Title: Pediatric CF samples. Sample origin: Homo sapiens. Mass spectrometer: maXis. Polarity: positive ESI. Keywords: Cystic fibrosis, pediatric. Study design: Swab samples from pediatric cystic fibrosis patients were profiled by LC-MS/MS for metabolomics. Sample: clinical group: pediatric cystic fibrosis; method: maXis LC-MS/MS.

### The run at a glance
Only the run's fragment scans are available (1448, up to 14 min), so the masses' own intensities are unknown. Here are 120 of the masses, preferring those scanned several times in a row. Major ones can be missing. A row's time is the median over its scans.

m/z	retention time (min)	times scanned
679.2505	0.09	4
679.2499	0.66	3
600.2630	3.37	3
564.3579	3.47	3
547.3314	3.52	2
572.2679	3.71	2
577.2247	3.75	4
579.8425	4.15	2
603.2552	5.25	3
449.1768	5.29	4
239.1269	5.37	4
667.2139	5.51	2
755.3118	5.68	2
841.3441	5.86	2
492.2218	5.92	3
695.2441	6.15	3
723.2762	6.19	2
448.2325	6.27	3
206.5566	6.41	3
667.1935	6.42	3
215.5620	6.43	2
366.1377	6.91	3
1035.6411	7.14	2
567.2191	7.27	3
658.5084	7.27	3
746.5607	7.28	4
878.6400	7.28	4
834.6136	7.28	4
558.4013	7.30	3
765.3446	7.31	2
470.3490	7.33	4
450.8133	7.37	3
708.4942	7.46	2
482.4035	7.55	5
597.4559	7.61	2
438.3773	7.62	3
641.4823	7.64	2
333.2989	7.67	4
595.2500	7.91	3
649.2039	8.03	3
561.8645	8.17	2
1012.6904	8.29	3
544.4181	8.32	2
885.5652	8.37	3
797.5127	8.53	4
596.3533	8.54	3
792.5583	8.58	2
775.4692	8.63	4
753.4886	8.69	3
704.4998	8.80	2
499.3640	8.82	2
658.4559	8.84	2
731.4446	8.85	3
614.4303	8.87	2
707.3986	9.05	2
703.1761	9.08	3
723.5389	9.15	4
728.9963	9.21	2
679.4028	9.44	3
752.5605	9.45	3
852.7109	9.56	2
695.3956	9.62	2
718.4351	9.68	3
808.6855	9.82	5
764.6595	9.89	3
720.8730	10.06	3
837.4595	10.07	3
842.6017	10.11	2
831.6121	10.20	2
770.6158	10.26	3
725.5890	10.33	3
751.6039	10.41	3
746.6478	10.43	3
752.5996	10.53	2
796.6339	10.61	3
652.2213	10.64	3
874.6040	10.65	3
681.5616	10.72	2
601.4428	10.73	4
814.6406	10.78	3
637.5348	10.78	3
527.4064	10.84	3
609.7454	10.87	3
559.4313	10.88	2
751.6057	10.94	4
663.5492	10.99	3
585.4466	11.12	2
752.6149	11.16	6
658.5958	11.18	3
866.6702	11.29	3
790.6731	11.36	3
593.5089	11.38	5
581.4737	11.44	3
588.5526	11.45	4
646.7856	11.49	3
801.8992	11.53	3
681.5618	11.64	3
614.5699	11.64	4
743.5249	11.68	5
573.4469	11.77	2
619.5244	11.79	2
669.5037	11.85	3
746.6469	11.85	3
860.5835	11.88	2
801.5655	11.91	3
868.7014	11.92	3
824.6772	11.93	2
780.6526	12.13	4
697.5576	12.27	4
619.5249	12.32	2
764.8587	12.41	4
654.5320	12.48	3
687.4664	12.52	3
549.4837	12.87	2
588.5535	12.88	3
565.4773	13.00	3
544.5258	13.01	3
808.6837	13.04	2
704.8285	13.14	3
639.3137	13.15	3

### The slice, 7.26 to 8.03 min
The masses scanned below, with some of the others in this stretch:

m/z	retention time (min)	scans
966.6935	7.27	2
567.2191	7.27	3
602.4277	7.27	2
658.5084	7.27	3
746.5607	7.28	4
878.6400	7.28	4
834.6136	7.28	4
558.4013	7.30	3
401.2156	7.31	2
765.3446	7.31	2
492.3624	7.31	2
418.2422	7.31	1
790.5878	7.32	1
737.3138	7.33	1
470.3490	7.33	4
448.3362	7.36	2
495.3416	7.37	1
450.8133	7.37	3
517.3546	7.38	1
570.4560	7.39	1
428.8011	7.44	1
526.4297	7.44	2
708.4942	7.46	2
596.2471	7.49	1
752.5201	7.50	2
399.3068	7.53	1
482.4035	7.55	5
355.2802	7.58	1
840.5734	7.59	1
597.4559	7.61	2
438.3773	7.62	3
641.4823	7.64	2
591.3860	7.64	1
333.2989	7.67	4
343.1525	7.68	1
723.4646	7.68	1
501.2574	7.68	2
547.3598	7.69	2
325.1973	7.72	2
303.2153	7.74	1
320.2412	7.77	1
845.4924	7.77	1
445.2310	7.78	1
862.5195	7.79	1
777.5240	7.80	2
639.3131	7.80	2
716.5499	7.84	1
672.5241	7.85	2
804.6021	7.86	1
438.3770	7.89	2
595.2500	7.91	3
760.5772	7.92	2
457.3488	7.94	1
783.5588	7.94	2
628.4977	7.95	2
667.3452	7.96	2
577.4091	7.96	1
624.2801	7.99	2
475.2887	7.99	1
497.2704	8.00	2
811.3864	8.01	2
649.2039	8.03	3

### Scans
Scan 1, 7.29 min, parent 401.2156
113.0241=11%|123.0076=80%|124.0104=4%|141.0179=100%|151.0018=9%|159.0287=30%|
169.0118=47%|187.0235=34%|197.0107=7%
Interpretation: Ion C20H33O8+, likely [M+H]+ of C20H32O8; structure open. Estimated probability 0.92.
Assigned peaks: 141.0179 C6H5O4+ | 159.0287 C6H7O5+ | 169.0118 C7H5O5+ | 187.0235 C7H7O6+

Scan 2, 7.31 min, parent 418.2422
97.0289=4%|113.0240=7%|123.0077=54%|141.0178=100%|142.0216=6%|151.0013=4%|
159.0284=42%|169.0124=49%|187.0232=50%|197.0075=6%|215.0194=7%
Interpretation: Appears at about the same time as scan 1, and together they fit one molecule, C20H32O8, as [M+H]+ there and [M+NH4]+ here. That would make the ion C20H36NO8+.
Assigned peaks: 97.0289 C5H5O2+ | 141.0178 C6H5O4+ | 159.0284 C6H7O5+ | 169.0124 C7H5O5+ | 187.0232 C7H7O6+ | 197.0075 C8H5O6+

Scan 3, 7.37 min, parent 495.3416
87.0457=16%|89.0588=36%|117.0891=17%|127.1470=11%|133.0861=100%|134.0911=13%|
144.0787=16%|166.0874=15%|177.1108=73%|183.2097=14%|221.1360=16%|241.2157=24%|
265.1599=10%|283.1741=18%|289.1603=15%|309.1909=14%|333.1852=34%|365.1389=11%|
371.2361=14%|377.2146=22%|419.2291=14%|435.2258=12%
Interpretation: Small ions: 133.0861 C6H13O3+, 127.1470 C9H19+, 89.0588 C4H9O2+. No confident formula. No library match.

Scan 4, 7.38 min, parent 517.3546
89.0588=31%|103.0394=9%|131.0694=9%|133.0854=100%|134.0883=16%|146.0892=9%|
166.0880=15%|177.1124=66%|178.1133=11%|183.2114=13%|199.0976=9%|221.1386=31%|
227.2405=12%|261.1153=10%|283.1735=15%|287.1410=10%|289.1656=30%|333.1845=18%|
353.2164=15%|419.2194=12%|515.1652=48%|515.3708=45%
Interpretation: Small ions: 103.0394 C4H7O3+, 89.0588 C4H9O2+. No confident formula. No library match.

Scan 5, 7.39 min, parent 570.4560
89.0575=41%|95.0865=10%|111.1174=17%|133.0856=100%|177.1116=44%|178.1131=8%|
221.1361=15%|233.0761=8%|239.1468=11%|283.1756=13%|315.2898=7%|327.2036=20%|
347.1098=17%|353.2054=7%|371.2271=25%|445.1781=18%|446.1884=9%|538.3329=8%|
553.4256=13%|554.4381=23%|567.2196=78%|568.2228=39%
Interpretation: Ion formula probably C29H64NO9+. A better scan would help confirm this.

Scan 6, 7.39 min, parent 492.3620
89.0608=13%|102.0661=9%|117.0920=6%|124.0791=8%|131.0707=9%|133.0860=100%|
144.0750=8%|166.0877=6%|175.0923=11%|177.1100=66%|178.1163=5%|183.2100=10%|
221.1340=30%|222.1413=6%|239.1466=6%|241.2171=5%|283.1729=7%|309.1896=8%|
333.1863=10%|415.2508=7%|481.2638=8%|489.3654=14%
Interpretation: Small ions: 133.0860 C6H13O3+, 131.0707 C6H11O3+. No confident formula. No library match.

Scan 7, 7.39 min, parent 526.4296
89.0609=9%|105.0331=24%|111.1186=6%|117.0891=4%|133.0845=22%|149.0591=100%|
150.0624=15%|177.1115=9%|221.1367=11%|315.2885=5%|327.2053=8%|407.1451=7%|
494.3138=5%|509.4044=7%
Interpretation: Ion formula probably C27H60NO8+. A better scan would help confirm this. Estimated probability 0.77.
Structure candidates for C27H56O8 [M+NH4]+, most likely first: CCCCCCCCCCCCCOCCOCCOCCOCCOCCOCCOCCO, p=0.07 | CC(C)CCCCCCCCCCOCCOCCOCCOCCOCCOCCOCCO, p=0.03 | other, p=0.90
Assigned peaks: 105.0331 C7H5O+ | 149.0591 C9H9O2+ | 509.4044 C27H57O8+ (loss of NH3)

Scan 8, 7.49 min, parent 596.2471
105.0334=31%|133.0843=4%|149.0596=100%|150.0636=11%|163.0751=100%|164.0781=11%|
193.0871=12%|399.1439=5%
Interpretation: Ion C32H38NO10+, likely [M+NH4]+ of C32H34O10; structure open. Estimated probability 0.90.
Assigned peaks: 105.0334 C7H5O+ | 149.0596 C9H9O2+ | 163.0751 C10H11O2+ | 193.0871 C14H11N+• | 399.1439 C22H23O7+

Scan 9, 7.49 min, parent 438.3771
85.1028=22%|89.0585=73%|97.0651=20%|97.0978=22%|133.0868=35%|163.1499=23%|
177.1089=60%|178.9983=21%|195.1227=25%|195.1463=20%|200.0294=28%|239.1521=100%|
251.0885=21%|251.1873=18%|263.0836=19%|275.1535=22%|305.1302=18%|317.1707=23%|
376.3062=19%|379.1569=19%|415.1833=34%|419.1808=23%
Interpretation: Ion formula probably C23H52NO6+. A better scan would help confirm this. Some main peaks are unassigned, so the spectrum may be mixed.

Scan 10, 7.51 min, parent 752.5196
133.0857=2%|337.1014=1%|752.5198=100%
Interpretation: Ion formula probably C42H75NO8P+. A better scan would help confirm this. Estimated probability 0.81.

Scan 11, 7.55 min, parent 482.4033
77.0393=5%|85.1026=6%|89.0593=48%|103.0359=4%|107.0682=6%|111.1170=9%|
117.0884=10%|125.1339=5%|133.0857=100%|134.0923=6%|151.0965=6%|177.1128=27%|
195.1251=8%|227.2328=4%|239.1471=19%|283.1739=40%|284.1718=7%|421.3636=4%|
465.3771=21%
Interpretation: Ion C25H56NO7+, likely [M+NH4]+ of C25H52O7; structure open. Estimated probability 0.89. Class: Organooxygen compounds.
Structure candidates for C25H52O7 [M+NH4]+, most likely first: CCCCCCCCCCCCCOCCOCCOCCOCCOCCOCCO, p=0.50 | other, p=0.50
Assigned peaks: 77.0393 C6H5+ | 111.1170 C8H15+ | 151.0965 C6H15O4+ | 239.1471 C10H23O6+ | 283.1739 C12H27O7+ | 465.3771 C25H53O7+ (loss of NH3)

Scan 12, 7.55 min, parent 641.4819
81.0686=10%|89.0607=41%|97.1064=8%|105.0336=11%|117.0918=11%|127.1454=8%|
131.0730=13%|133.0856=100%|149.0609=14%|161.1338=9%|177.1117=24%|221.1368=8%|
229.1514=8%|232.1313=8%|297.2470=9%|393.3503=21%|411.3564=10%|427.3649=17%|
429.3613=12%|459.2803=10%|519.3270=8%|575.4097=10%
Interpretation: Ion C33H69O11+, likely [M+H]+ of C33H68O11; structure open.

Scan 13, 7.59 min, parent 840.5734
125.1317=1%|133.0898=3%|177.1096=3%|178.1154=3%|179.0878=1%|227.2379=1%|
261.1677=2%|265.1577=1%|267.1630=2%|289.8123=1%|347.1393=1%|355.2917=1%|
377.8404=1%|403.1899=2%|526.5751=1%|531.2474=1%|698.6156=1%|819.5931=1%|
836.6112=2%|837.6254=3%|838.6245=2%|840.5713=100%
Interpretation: Ion formula probably C46H83NO10P+. A better scan would help confirm this.

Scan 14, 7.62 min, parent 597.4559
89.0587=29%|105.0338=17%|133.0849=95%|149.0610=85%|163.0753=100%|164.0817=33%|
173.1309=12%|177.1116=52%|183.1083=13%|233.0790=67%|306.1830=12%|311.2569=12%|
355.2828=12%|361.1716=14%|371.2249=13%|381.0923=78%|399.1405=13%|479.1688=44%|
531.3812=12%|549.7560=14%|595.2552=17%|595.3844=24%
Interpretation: Ion formula probably C31H65O10+. A better scan would help confirm this.

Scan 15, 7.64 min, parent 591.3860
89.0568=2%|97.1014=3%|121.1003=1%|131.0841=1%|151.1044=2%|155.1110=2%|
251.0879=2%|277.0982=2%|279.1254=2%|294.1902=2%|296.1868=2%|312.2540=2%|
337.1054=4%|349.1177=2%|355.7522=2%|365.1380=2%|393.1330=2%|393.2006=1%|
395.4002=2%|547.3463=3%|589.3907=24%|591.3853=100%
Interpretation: Small ions: 121.1003 C9H13+, 97.1014 C7H13+. No confident formula. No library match.

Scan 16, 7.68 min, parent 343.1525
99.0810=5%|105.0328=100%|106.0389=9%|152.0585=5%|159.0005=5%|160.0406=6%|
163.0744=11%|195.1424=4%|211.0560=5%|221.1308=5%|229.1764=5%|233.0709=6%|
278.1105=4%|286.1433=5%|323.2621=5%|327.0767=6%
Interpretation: Tentatively Di(propylene glycol) dibenzoate, CC(COCC(C)OC(=O)c1ccccc1)OC(=O)c1ccccc1 or a related isomer (C20H22O5, [M+H]+). Estimated probability 0.53.
Structure candidates for C20H22O5 [M+H]+, most likely first: Di(propylene glycol) dibenzoate, CC(COCC(C)OC(=O)c1ccccc1)OC(=O)c1ccccc1, p=0.38 | 2-(2-benzoyloxypropoxy)propyl benzoate, CC(COC(=O)c1ccccc1)OCC(C)OC(=O)c1ccccc1, p=0.09 | 2-(1-benzoyloxypropan-2-yloxy)propyl benzoate, CC(COC(=O)c1ccccc1)OC(C)COC(=O)c1ccccc1, p=0.03 | 3-(3-benzoyloxypropoxy)propyl benzoate, O=C(OCCCOCCCOC(=O)c1ccccc1)c1ccccc1, p=0.03 | other, p=0.47
Assigned peaks: 99.0810 C6H11O+ | 105.0328 C7H5O+ | 163.0744 C10H11O2+ | 221.1308 C17H17+

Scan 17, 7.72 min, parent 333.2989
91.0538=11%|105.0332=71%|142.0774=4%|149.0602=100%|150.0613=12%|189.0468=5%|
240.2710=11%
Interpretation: Ion formula probably C19H41O4+. A better scan would help confirm this.

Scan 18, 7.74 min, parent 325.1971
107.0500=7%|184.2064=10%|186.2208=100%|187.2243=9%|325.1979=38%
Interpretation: The ion is C16H30NaO5+. Another ion of the same compound would help confirm this. Some main peaks are unassigned, so the spectrum may be mixed.

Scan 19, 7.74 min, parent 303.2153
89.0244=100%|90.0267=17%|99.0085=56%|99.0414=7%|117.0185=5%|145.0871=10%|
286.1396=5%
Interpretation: Ion formula probably C16H31O5+. Another ion of the same compound would help confirm this.

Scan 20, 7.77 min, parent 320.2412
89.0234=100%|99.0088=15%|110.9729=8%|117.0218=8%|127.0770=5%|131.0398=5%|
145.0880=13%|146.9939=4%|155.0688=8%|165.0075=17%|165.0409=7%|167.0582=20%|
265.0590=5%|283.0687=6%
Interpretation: Ion formula probably C16H34NO5+. A better scan would help confirm this. Estimated probability 0.80.
Assigned peaks: 89.0234 C3H5O3+ | 145.0880 C10H11N+•

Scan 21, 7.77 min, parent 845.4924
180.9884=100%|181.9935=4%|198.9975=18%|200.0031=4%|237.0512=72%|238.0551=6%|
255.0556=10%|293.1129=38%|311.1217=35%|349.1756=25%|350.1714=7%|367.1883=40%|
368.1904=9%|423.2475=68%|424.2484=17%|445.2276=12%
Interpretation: Ion formula probably C40H79O14P2+. Estimated probability 0.66.
Assigned peaks: 180.9884 C4H6O6P+ | 237.0512 C8H14O6P+ | 293.1129 C12H22O6P+ | 349.1756 C16H30O6P+ | 423.2475 C20H40O7P+

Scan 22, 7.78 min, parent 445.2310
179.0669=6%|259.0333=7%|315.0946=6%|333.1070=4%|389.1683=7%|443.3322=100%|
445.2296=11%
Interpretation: Ion formula probably C20H39NaO7P+. Some main peaks are unassigned, so the spectrum may be mixed.

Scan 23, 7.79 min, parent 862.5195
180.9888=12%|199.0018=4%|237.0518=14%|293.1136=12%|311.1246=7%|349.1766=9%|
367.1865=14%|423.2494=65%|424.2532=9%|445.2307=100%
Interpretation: [2M+NH4]+ of C20H39O7P; best candidate, uncertain: dibutyl 2-dibutoxyphosphorylbutanedioate, CCCCOC(=O)CC(C(=O)OCCCC)P(=O)(OCCCC)OCCCC. Another ion of the same compound would help confirm this. Estimated probability 0.58.
Assigned peaks: 180.9888 C4H6O6P+ | 237.0518 C8H14O6P+ | 293.1136 C12H22O6P+ | 311.1246 C12H24O7P+ | 349.1766 C16H30O6P+ | 367.1865 C16H32O7P+ | 423.2494 C20H40O7P+ | 445.2307 C21H35NO9+•

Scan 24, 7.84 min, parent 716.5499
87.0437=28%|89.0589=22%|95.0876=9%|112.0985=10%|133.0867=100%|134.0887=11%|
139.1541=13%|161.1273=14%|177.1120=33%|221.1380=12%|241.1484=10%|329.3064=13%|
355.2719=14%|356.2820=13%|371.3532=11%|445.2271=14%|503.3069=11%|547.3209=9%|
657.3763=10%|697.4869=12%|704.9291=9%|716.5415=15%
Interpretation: Ion C36H78NO12+, likely [M+NH4]+ of C36H74O12; structure open.

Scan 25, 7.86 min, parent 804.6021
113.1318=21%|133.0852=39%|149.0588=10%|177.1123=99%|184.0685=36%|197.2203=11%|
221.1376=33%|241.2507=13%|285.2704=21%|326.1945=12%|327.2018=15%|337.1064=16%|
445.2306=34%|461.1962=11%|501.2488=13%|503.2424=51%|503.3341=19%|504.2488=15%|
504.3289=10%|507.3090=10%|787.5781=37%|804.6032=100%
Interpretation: Losses from the precursor: NH3 to 787.5781. Small ions: 113.1318 C8H17+. No confident formula. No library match.

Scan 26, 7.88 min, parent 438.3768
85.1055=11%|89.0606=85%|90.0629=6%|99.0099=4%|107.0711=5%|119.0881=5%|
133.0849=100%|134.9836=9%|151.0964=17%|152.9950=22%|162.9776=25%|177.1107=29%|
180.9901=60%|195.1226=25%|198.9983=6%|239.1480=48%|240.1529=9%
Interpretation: Ion C23H52NO6+, likely [M+NH4]+ of C23H48O6; structure open. Estimated probability 0.93. Class: Organooxygen compounds.
Structure candidates for C23H48O6 [M+NH4]+, most likely first: 2-[2-[2-[2-(2-tridecoxyethoxy)ethoxy]ethoxy]ethoxy]ethanol, CCCCCCCCCCCCCOCCOCCOCCOCCOCCO, p=0.20 | CCCCCCCCCCCC(C)OCCOCCOCCOCCOCCO (in silico), p=0.07 | other, p=0.73
Assigned peaks: 151.0964 C6H15O4+ | 195.1226 C8H19O5+ | 239.1480 C10H23O6+

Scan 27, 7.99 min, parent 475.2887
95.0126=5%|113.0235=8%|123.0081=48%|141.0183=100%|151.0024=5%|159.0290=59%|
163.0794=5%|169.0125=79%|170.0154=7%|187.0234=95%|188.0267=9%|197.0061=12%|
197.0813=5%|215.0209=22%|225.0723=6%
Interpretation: Ion C24H43O9+, likely [M+H]+ of C24H42O9; structure open. Estimated probability 0.95. Class: Carboxylic acids and derivatives.
Structure candidates for C24H42O9 [M+H]+, most likely first: CCCCOC(=O)CC(C(=O)OCCCC)C(C(=O)OCCCC)C(O)C(=O)OCCCC (in silico), p=0.12 | other, p=0.88
Assigned peaks: 95.0126 C5H3O2+ | 113.0235 C5H5O3+ | 141.0183 C6H5O4+ | 159.0290 C6H7O5+ | 169.0125 C7H5O5+ | 187.0234 C7H7O6+ | 197.0813 C10H13O4+

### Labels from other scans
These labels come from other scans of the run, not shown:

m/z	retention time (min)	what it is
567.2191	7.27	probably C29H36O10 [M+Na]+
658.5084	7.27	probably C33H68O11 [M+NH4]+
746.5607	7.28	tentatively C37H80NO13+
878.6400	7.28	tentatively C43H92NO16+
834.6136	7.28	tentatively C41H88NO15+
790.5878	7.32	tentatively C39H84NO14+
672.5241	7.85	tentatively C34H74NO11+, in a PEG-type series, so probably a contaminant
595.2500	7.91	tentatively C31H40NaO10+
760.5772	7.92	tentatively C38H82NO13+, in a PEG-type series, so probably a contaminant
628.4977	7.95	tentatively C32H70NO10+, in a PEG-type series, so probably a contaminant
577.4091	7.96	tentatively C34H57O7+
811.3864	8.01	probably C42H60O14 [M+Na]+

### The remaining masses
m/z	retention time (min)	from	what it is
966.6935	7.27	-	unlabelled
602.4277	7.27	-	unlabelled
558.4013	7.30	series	probably an ethoxylated polymer, one of a series 44.026 Da apart in neutral mass
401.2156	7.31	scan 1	probably C20H32O8 [M+H]+
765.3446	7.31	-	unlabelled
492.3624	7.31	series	probably an ethoxylated polymer, one of a series 44.026 Da apart in neutral mass
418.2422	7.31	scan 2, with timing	probably [M+NH4]+ of the molecule that gives 401.2156 (C20H32O8)
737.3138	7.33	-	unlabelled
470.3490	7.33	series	probably an ethoxylated polymer, one of a series 44.026 Da apart in neutral mass
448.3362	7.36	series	probably an ethoxylated polymer, one of a series 44.026 Da apart in neutral mass
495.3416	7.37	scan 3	unlabelled
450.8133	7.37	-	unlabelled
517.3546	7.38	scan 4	unlabelled
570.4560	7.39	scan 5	tentatively C29H64NO9+
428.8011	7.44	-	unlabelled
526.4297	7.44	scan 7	tentatively C27H60NO8+
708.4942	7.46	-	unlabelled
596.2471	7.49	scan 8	probably C32H34O10 [M+NH4]+
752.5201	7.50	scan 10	tentatively C42H75NO8P+
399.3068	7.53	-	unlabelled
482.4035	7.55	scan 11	probably C25H52O7 [M+NH4]+
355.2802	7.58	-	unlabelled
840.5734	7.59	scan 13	tentatively C46H83NO10P+
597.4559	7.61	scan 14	tentatively C31H65O10+
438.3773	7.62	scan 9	tentatively C23H52NO6+ (the spectrum may be mixed)
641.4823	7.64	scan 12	probably C33H68O11 [M+H]+
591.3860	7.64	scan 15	unlabelled
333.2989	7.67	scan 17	tentatively C19H41O4+
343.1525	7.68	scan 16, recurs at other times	tentatively Di(propylene glycol) dibenzoate or an isomer, C20H22O5 [M+H]+, usually a lab contaminant (perhaps background, or a peak's tail)
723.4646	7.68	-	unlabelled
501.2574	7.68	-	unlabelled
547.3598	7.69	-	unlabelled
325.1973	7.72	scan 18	probably C16H30NaO5+ (the spectrum may be mixed)
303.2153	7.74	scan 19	tentatively C16H31O5+
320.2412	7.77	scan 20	tentatively C16H34NO5+
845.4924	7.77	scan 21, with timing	probably [2M+H]+ of the molecule that gives 862.5195 (tentatively dibutyl 2-dibutoxyphosphorylbutanedioate), usually a lab contaminant
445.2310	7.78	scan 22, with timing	probably [M+Na]+ of the molecule that gives 862.5195 (tentatively dibutyl 2-dibutoxyphosphorylbutanedioate), usually a lab contaminant
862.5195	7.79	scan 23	tentatively dibutyl 2-dibutoxyphosphorylbutanedioate, C20H39O7P [2M+NH4]+, usually a lab contaminant
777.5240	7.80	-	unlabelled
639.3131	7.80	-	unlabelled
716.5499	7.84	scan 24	probably C36H74O12 [M+NH4]+, in a PEG-type series, so probably a contaminant
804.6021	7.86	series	probably an ethoxylated polymer, one of a series 44.026 Da apart in neutral mass
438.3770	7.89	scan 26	probably C23H48O6 [M+NH4]+
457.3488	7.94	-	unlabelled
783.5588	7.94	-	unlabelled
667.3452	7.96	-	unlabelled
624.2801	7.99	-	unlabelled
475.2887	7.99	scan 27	probably C24H42O9 [M+H]+
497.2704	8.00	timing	probably [M+Na]+ of the molecule that gives 475.2887 (C24H42O9)
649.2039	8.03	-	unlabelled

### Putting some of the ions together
- At 7.31 min, 2 masses probably come from one molecule, C20H32O8: 401.2156 [M+H]+ and 418.2422 [M+NH4]+.
- At 7.79 min, 3 masses probably come from one molecule, tentatively dibutyl 2-dibutoxyphosphorylbutanedioate (C20H39O7P), usually a lab contaminant: 862.5195 [2M+NH4]+, 445.2310 [M+Na]+ and 845.4924 [2M+H]+.
- At 7.99 min, 2 masses probably come from one molecule, C24H42O9: 475.2887 [M+H]+ and 497.2704 [M+Na]+.